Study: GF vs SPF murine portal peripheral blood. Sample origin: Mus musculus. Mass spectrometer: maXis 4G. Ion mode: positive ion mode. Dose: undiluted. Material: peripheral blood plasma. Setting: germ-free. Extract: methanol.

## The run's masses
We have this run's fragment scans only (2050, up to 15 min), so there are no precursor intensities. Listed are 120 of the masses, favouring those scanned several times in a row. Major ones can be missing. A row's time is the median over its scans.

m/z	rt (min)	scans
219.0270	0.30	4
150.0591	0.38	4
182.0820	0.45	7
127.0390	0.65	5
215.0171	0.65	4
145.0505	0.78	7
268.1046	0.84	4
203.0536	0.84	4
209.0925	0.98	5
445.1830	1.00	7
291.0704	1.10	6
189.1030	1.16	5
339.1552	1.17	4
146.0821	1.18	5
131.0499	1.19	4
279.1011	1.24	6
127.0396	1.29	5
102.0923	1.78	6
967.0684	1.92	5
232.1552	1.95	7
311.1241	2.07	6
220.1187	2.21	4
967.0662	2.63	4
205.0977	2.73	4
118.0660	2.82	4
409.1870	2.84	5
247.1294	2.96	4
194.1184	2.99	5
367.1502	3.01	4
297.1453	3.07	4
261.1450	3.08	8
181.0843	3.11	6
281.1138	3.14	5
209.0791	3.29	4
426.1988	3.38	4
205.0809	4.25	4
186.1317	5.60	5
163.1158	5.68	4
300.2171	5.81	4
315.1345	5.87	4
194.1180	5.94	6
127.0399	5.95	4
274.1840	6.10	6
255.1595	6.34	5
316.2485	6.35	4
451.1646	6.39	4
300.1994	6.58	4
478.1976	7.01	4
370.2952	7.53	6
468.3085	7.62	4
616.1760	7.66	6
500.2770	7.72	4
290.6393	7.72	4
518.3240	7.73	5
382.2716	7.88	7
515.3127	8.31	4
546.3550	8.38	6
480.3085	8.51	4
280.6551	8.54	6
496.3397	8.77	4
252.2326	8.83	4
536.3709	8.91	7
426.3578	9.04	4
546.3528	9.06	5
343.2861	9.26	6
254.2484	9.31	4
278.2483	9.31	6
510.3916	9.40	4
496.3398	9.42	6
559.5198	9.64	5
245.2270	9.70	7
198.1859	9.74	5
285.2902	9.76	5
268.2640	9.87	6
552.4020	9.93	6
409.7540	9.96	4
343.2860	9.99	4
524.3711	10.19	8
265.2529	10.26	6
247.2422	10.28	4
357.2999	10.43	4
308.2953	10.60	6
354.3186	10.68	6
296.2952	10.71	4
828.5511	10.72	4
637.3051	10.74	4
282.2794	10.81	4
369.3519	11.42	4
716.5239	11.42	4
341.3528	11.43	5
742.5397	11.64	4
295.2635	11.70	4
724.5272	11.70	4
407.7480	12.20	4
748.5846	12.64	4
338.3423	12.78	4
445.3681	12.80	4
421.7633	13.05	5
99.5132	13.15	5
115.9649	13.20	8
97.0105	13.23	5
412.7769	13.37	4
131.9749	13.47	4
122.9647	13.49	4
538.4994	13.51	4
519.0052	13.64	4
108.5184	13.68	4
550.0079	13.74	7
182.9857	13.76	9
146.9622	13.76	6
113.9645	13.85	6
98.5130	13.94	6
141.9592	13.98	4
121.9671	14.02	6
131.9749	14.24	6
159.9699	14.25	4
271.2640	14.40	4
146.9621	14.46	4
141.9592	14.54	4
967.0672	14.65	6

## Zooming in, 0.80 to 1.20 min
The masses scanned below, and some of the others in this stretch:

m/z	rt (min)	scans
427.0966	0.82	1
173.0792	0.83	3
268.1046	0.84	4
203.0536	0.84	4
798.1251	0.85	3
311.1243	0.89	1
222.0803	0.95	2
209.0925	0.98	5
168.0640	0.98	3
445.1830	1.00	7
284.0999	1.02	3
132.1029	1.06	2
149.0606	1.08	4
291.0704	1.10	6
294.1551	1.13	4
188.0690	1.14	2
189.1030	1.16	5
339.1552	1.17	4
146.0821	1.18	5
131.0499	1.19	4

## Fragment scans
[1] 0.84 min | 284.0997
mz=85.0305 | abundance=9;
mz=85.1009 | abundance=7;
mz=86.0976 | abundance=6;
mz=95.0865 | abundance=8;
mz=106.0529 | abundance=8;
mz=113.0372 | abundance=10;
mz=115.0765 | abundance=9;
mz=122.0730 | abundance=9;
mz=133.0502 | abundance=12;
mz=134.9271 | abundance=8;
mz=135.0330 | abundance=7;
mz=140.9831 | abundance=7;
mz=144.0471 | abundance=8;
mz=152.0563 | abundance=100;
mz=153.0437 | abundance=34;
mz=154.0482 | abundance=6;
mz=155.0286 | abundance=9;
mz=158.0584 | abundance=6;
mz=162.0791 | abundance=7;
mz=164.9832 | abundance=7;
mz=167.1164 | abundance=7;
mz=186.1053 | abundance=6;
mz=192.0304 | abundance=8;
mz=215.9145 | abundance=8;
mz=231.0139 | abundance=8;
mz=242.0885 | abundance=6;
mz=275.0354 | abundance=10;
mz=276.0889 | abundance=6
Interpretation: C10H14N5O5+; most likely C10H13N5O5 as [M+H]+. No structure assigned.
Peak assignments: 95.0865 C7H11+; 115.0765 C6H11O2+; 133.0502 C5H9O4+; 152.0563 C4H10NO5+; 153.0437 C7H7NO3+•; 162.0791 C7H8N5+
Chance of each structure for C10H13N5O5 [M+H]+: Guanosine, Nc1nc2c(ncn2C2OC(CO)C(O)C2O)c(=O)[nH]1 (0.18); Crotonoside, Nc1nc(O)nc2c1ncn2C1OC(CO)C(O)C1O (0.04); none of these (0.78)

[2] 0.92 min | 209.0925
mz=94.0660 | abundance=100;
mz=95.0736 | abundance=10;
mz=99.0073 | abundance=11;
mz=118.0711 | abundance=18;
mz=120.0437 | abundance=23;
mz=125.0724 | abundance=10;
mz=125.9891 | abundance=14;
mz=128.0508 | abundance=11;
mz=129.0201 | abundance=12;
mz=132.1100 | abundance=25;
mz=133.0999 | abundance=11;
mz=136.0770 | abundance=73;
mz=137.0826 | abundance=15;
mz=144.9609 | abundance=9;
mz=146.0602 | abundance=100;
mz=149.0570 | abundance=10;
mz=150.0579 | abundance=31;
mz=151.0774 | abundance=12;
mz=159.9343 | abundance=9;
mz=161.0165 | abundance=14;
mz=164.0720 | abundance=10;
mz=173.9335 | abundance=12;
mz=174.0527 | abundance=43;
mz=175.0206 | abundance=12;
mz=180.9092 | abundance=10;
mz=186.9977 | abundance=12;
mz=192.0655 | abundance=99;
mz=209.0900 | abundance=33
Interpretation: The ion is C10H13N2O3+. A better scan would help confirm this.

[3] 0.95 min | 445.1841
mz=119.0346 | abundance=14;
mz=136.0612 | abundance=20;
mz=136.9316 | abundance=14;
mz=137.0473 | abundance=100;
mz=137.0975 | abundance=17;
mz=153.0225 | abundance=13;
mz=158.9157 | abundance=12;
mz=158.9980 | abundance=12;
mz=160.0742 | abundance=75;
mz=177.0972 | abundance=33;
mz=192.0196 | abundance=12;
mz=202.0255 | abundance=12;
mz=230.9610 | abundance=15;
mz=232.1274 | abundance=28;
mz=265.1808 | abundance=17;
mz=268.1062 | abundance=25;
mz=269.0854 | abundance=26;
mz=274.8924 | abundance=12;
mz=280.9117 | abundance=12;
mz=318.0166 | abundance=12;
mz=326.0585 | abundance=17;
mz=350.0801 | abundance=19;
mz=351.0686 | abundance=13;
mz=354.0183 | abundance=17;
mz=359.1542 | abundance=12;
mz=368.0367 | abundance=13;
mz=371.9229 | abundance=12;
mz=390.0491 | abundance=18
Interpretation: Small ions: 137.0975 C9H13O+, 119.0346 C4H7O4+. Formula: undetermined. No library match.

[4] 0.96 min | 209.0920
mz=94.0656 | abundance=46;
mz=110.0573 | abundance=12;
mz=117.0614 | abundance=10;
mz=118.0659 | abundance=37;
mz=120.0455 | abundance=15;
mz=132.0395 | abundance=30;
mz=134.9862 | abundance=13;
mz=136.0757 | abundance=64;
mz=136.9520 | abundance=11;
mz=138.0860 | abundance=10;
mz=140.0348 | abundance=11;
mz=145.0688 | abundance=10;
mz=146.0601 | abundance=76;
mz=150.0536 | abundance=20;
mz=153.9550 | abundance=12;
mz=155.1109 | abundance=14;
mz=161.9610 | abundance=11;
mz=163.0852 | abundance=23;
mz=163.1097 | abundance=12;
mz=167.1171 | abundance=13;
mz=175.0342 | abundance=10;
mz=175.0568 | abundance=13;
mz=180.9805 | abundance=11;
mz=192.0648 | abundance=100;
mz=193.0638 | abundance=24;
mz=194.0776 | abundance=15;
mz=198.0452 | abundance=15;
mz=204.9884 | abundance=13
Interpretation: C10H13N2O3+; most likely C10H12N2O3 as [M+H]+. No structure assigned.

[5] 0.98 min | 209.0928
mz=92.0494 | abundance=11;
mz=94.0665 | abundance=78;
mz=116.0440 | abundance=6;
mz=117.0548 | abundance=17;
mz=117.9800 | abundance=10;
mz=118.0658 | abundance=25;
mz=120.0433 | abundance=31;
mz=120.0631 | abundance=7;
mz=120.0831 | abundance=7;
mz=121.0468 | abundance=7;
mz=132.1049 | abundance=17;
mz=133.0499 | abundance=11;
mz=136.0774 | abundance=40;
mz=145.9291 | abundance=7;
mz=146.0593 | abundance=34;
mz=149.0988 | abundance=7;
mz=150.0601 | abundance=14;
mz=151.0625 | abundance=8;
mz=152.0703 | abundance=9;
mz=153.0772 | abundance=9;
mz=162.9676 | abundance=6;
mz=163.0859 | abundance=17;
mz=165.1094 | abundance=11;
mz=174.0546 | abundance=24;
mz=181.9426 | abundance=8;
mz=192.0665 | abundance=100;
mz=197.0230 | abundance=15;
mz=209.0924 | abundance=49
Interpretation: C10H13N2O3+; most likely C10H12N2O3 as [M+H]+. No structure assigned. A better scan would help confirm this.
Peak assignments: 92.0494 C6H6N+; 94.0665 C6H8N+; 117.0548 C5H9O3+; 118.0658 C8H8N+; 136.0774 C8H10NO+; 192.0665 C10H10NO3+; 209.0924 C10H13N2O3+ precursor
Chance of each structure for C10H12N2O3 [M+H]+: Kynurenine, Nc1ccccc1C(=O)CC(N)C(=O)O (0.25); none of these (0.75)

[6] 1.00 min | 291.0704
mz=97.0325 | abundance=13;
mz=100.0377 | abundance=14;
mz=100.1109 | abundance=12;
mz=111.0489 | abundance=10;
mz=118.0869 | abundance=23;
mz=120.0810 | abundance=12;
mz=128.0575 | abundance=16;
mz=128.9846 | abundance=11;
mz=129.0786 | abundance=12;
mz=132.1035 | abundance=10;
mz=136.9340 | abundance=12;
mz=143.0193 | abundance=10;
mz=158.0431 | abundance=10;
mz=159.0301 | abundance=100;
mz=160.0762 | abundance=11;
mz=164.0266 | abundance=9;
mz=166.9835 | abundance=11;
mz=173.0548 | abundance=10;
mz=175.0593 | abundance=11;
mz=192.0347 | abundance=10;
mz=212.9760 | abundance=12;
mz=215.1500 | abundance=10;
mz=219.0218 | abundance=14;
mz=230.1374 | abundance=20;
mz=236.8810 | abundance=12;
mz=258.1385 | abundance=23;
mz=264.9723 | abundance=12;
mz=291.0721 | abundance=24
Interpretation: Ion formula probably C10H12N4NaO5+. A better scan would help confirm this.

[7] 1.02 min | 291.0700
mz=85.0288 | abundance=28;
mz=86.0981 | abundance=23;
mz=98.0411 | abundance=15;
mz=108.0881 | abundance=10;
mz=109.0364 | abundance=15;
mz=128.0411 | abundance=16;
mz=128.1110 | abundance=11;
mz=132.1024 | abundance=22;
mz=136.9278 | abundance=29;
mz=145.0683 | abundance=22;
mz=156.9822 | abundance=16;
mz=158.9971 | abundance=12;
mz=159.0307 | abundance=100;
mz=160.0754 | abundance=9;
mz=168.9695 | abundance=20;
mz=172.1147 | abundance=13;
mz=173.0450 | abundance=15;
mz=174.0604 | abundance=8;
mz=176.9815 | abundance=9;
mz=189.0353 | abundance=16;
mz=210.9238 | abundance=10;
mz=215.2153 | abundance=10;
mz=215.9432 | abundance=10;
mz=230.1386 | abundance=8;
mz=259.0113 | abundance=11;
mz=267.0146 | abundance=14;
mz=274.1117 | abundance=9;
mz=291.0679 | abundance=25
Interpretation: Ion formula probably C10H12N4NaO5+. A better scan would help confirm this.

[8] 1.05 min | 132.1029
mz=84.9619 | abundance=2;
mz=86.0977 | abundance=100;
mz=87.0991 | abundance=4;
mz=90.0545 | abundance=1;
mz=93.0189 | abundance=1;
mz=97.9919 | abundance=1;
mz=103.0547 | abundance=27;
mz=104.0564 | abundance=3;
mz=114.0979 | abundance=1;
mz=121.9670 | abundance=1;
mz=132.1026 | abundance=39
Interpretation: Neutral losses: CH2O2 to 86.0977. Formula: undetermined. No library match.

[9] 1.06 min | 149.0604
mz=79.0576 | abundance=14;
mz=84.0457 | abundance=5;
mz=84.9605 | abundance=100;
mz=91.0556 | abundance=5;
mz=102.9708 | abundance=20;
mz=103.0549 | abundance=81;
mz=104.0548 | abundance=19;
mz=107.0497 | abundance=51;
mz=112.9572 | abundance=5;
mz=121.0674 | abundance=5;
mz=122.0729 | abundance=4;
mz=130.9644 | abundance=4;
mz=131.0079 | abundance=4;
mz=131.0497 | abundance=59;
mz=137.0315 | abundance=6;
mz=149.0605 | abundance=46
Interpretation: C9H9O2+; most likely C9H8O2 as [M+H]+. No structure assigned.
Peak assignments: 91.0556 C7H7+; 103.0549 C8H7+; 107.0497 C7H7O+; 131.0497 C9H7O+; 149.0605 C9H9O2+ precursor

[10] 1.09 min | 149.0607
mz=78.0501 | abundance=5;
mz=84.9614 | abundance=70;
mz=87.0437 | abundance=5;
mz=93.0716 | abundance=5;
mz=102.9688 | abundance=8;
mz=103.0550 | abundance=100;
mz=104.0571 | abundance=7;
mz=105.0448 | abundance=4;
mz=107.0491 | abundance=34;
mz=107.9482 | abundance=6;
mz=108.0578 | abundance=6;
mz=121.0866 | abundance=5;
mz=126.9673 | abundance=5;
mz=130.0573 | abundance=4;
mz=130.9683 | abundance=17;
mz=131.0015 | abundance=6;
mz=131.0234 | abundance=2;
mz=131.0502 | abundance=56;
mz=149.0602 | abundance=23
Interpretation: Neutral losses: H2O to 131.0502, CH2O2 to 103.0550. Small ions: 103.0550 C8H7+. Formula: undetermined. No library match.

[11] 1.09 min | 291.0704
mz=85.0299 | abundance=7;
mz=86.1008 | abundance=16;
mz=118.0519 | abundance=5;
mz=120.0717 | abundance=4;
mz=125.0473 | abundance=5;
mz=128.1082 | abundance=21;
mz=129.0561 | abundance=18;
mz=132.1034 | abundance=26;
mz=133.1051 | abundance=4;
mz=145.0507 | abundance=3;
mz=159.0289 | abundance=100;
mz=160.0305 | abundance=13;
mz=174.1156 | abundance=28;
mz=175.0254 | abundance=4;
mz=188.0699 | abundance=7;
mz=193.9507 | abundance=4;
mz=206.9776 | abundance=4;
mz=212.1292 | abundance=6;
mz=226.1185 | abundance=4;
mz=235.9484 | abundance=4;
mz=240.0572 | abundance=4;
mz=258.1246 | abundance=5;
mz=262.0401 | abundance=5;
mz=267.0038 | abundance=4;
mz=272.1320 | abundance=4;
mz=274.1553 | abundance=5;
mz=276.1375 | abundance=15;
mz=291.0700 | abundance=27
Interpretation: Ion formula probably C10H12N4NaO5+. Another ion of the same compound would help confirm this.

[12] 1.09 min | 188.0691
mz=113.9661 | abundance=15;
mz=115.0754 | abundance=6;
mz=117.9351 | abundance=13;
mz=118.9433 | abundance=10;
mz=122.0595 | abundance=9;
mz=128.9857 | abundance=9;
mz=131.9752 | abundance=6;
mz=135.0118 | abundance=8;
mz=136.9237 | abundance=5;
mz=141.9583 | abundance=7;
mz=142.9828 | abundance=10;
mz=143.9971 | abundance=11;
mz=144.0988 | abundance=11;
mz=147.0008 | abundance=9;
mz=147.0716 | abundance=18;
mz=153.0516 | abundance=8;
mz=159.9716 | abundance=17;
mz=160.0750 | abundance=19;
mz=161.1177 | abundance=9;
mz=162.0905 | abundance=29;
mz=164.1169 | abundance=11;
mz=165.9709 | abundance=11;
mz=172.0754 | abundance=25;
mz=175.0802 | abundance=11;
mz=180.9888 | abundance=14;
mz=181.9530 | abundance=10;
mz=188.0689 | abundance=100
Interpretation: Ion formula probably C9H11NNaO2+. Another ion of the same compound would help confirm this. Some main peaks are unassigned, so the spectrum may be mixed.

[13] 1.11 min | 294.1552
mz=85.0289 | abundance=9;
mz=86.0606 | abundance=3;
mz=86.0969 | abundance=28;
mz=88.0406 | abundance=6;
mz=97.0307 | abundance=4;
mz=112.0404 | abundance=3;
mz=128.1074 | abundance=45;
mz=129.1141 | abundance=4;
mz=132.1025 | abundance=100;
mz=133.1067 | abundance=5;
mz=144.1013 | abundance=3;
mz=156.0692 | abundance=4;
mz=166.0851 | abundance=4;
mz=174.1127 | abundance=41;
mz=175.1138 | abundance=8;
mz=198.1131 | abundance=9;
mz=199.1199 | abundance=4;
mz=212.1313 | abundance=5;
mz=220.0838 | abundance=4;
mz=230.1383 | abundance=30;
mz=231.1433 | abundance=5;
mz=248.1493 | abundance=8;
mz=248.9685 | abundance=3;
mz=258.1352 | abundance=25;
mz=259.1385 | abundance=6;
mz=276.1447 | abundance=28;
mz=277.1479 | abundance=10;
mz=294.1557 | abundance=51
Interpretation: C12H24NO7+; most likely C12H23NO7 as [M+H]+. No structure assigned. Likely class: Carboxylic acids and derivatives.
Peak assignments: 85.0289 C4H5O2+; 86.0969 C5H12N+; 88.0406 C3H6NO2+; 128.1074 C7H14NO+; 132.1025 C6H14NO2+; 174.1127 C8H16NO3+; 198.1131 C10H16NO3+; 258.1352 C12H20NO5+; 276.1447 C12H22NO6+; 294.1557 C12H24NO7+ precursor

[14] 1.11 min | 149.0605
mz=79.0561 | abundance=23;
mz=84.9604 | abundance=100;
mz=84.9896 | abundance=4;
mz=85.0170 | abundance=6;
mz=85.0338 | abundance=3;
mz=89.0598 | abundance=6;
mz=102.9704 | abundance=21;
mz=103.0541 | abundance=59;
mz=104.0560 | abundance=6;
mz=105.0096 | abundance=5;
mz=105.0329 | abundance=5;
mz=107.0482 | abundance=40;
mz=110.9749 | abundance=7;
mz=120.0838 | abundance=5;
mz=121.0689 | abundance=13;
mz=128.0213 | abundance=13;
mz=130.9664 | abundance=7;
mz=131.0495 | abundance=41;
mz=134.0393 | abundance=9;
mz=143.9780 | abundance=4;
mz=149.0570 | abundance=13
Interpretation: Ion formula probably C9H9O2+. A better scan would help confirm this.

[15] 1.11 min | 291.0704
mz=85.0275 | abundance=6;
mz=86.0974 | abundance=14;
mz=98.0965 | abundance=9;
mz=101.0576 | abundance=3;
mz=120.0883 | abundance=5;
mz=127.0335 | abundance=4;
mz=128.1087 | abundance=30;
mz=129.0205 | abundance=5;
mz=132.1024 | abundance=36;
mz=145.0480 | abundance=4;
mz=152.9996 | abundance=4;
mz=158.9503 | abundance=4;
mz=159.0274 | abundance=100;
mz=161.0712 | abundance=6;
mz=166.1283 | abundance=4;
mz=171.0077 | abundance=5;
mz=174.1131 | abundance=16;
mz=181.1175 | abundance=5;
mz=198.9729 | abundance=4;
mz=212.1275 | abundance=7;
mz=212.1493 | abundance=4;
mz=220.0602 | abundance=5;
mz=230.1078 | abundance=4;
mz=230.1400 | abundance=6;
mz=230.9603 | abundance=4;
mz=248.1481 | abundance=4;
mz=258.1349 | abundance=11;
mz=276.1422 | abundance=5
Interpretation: Ion formula probably C10H12N4NaO5+. Another ion of the same compound would help confirm this.

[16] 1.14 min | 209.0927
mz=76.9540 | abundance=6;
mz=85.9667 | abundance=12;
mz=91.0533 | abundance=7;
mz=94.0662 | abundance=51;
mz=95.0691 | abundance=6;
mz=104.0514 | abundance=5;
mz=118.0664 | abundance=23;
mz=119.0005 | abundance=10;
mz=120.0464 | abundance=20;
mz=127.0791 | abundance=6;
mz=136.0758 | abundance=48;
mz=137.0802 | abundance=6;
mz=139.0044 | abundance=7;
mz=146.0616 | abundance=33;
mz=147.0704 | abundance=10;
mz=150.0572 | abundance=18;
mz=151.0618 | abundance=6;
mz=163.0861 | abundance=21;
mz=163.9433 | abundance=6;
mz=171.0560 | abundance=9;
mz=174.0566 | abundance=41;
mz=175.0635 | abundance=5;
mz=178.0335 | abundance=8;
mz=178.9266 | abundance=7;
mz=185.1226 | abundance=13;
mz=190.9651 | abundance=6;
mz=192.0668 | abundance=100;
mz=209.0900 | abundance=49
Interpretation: Kynurenine, Nc1ccccc1C(=O)CC(N)C(=O)O; C10H12N2O3, [M+H]+. No standard was run.
Peak assignments: 94.0662 C6H8N+ from *c1ccccc1N; 118.0664 C8H8N+; 136.0758 C8H10NO+ from *CC(=O)c1ccccc1N; 146.0616 C9H8NO+; 174.0566 C10H8NO2+; 192.0668 C10H10NO3+
Chance of each structure for C10H12N2O3 [M+H]+: Kynurenine, Nc1ccccc1C(=O)CC(N)C(=O)O (0.93); none of these (0.07)

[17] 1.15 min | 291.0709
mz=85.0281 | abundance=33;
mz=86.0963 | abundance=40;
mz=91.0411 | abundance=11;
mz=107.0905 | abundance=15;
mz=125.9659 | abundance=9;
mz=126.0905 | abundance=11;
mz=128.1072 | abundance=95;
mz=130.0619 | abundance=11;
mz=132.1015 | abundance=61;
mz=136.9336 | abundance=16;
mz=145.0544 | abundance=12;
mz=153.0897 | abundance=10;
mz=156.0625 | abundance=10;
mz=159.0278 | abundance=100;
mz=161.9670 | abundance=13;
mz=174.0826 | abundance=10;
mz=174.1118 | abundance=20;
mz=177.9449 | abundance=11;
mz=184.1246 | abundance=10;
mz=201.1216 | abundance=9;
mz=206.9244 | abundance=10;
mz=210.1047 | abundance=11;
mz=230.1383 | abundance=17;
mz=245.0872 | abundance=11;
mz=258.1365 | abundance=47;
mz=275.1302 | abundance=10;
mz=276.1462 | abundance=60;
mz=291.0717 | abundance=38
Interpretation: Ion formula probably C10H12N4NaO5+. Another ion of the same compound would help confirm this.

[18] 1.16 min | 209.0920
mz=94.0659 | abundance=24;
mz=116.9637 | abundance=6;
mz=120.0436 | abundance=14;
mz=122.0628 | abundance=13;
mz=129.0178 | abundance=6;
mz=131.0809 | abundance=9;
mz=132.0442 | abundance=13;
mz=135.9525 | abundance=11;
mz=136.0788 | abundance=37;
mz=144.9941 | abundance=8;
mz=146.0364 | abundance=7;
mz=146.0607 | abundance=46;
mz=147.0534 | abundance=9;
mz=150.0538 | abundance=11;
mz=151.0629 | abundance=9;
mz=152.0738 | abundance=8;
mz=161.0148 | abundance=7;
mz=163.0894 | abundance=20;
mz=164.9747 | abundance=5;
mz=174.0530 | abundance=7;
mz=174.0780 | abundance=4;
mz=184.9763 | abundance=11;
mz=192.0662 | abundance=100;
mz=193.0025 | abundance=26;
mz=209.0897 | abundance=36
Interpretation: Tentatively Kynurenine, Nc1ccccc1C(=O)CC(N)C(=O)O (C10H12N2O3, [M+H]+). The call may need more than this one scan.
Peak assignments: 94.0659 C6H8N+; 132.0442 C8H6NO+; 146.0607 C9H8NO+; 192.0662 C10H10NO3+
Chance of each structure for C10H12N2O3 [M+H]+: Kynurenine, Nc1ccccc1C(=O)CC(N)C(=O)O (0.66); none of these (0.34)

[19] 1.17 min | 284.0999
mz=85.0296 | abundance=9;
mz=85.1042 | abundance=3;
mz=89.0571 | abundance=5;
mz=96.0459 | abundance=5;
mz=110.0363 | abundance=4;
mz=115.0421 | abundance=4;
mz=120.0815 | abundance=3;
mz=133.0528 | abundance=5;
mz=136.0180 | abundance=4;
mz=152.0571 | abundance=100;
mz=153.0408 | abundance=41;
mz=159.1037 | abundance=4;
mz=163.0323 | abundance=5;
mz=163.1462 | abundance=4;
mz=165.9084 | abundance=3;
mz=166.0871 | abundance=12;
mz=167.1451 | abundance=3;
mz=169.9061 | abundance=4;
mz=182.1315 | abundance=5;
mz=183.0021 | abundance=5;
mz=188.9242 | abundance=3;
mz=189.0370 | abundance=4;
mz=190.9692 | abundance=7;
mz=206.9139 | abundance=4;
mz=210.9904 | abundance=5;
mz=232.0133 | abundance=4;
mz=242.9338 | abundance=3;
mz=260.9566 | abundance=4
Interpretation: C10H14N5O5+; most likely C10H13N5O5 as [M+H]+. No structure assigned.
Peak assignments: 85.0296 C4H5O2+; 96.0459 C5H6NO+; 152.0571 C5H6N5O+; 153.0408 C5H5N4O2+
Chance of each structure for C10H13N5O5 [M+H]+: Guanosine, Nc1nc2c(ncn2C2OC(CO)C(O)C2O)c(=O)[nH]1 (0.38); Crotonoside, Nc1nc(O)nc2c1ncn2C1OC(CO)C(O)C1O (0.03); none of these (0.59)

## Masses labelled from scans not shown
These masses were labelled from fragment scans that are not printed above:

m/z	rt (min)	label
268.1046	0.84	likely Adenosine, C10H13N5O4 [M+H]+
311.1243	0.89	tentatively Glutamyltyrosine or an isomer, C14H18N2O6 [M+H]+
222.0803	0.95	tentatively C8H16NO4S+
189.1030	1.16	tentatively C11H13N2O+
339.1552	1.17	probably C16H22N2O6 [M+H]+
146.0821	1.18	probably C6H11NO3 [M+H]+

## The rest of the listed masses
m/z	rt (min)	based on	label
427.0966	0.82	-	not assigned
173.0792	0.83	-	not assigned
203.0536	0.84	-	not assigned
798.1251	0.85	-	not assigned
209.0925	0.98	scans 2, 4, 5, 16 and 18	Kynurenine, C10H12N2O3 [M+H]+
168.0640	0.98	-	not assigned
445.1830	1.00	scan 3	not assigned
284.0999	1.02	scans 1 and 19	probably C10H13N5O5 [M+H]+
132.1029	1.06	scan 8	not assigned
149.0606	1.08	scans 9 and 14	probably C9H8O2 [M+H]+
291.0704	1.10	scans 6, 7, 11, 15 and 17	tentatively C10H12N4NaO5+
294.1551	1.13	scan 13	probably C12H23NO7 [M+H]+
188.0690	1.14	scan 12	tentatively C9H11NNaO2+ (the spectrum may be mixed)
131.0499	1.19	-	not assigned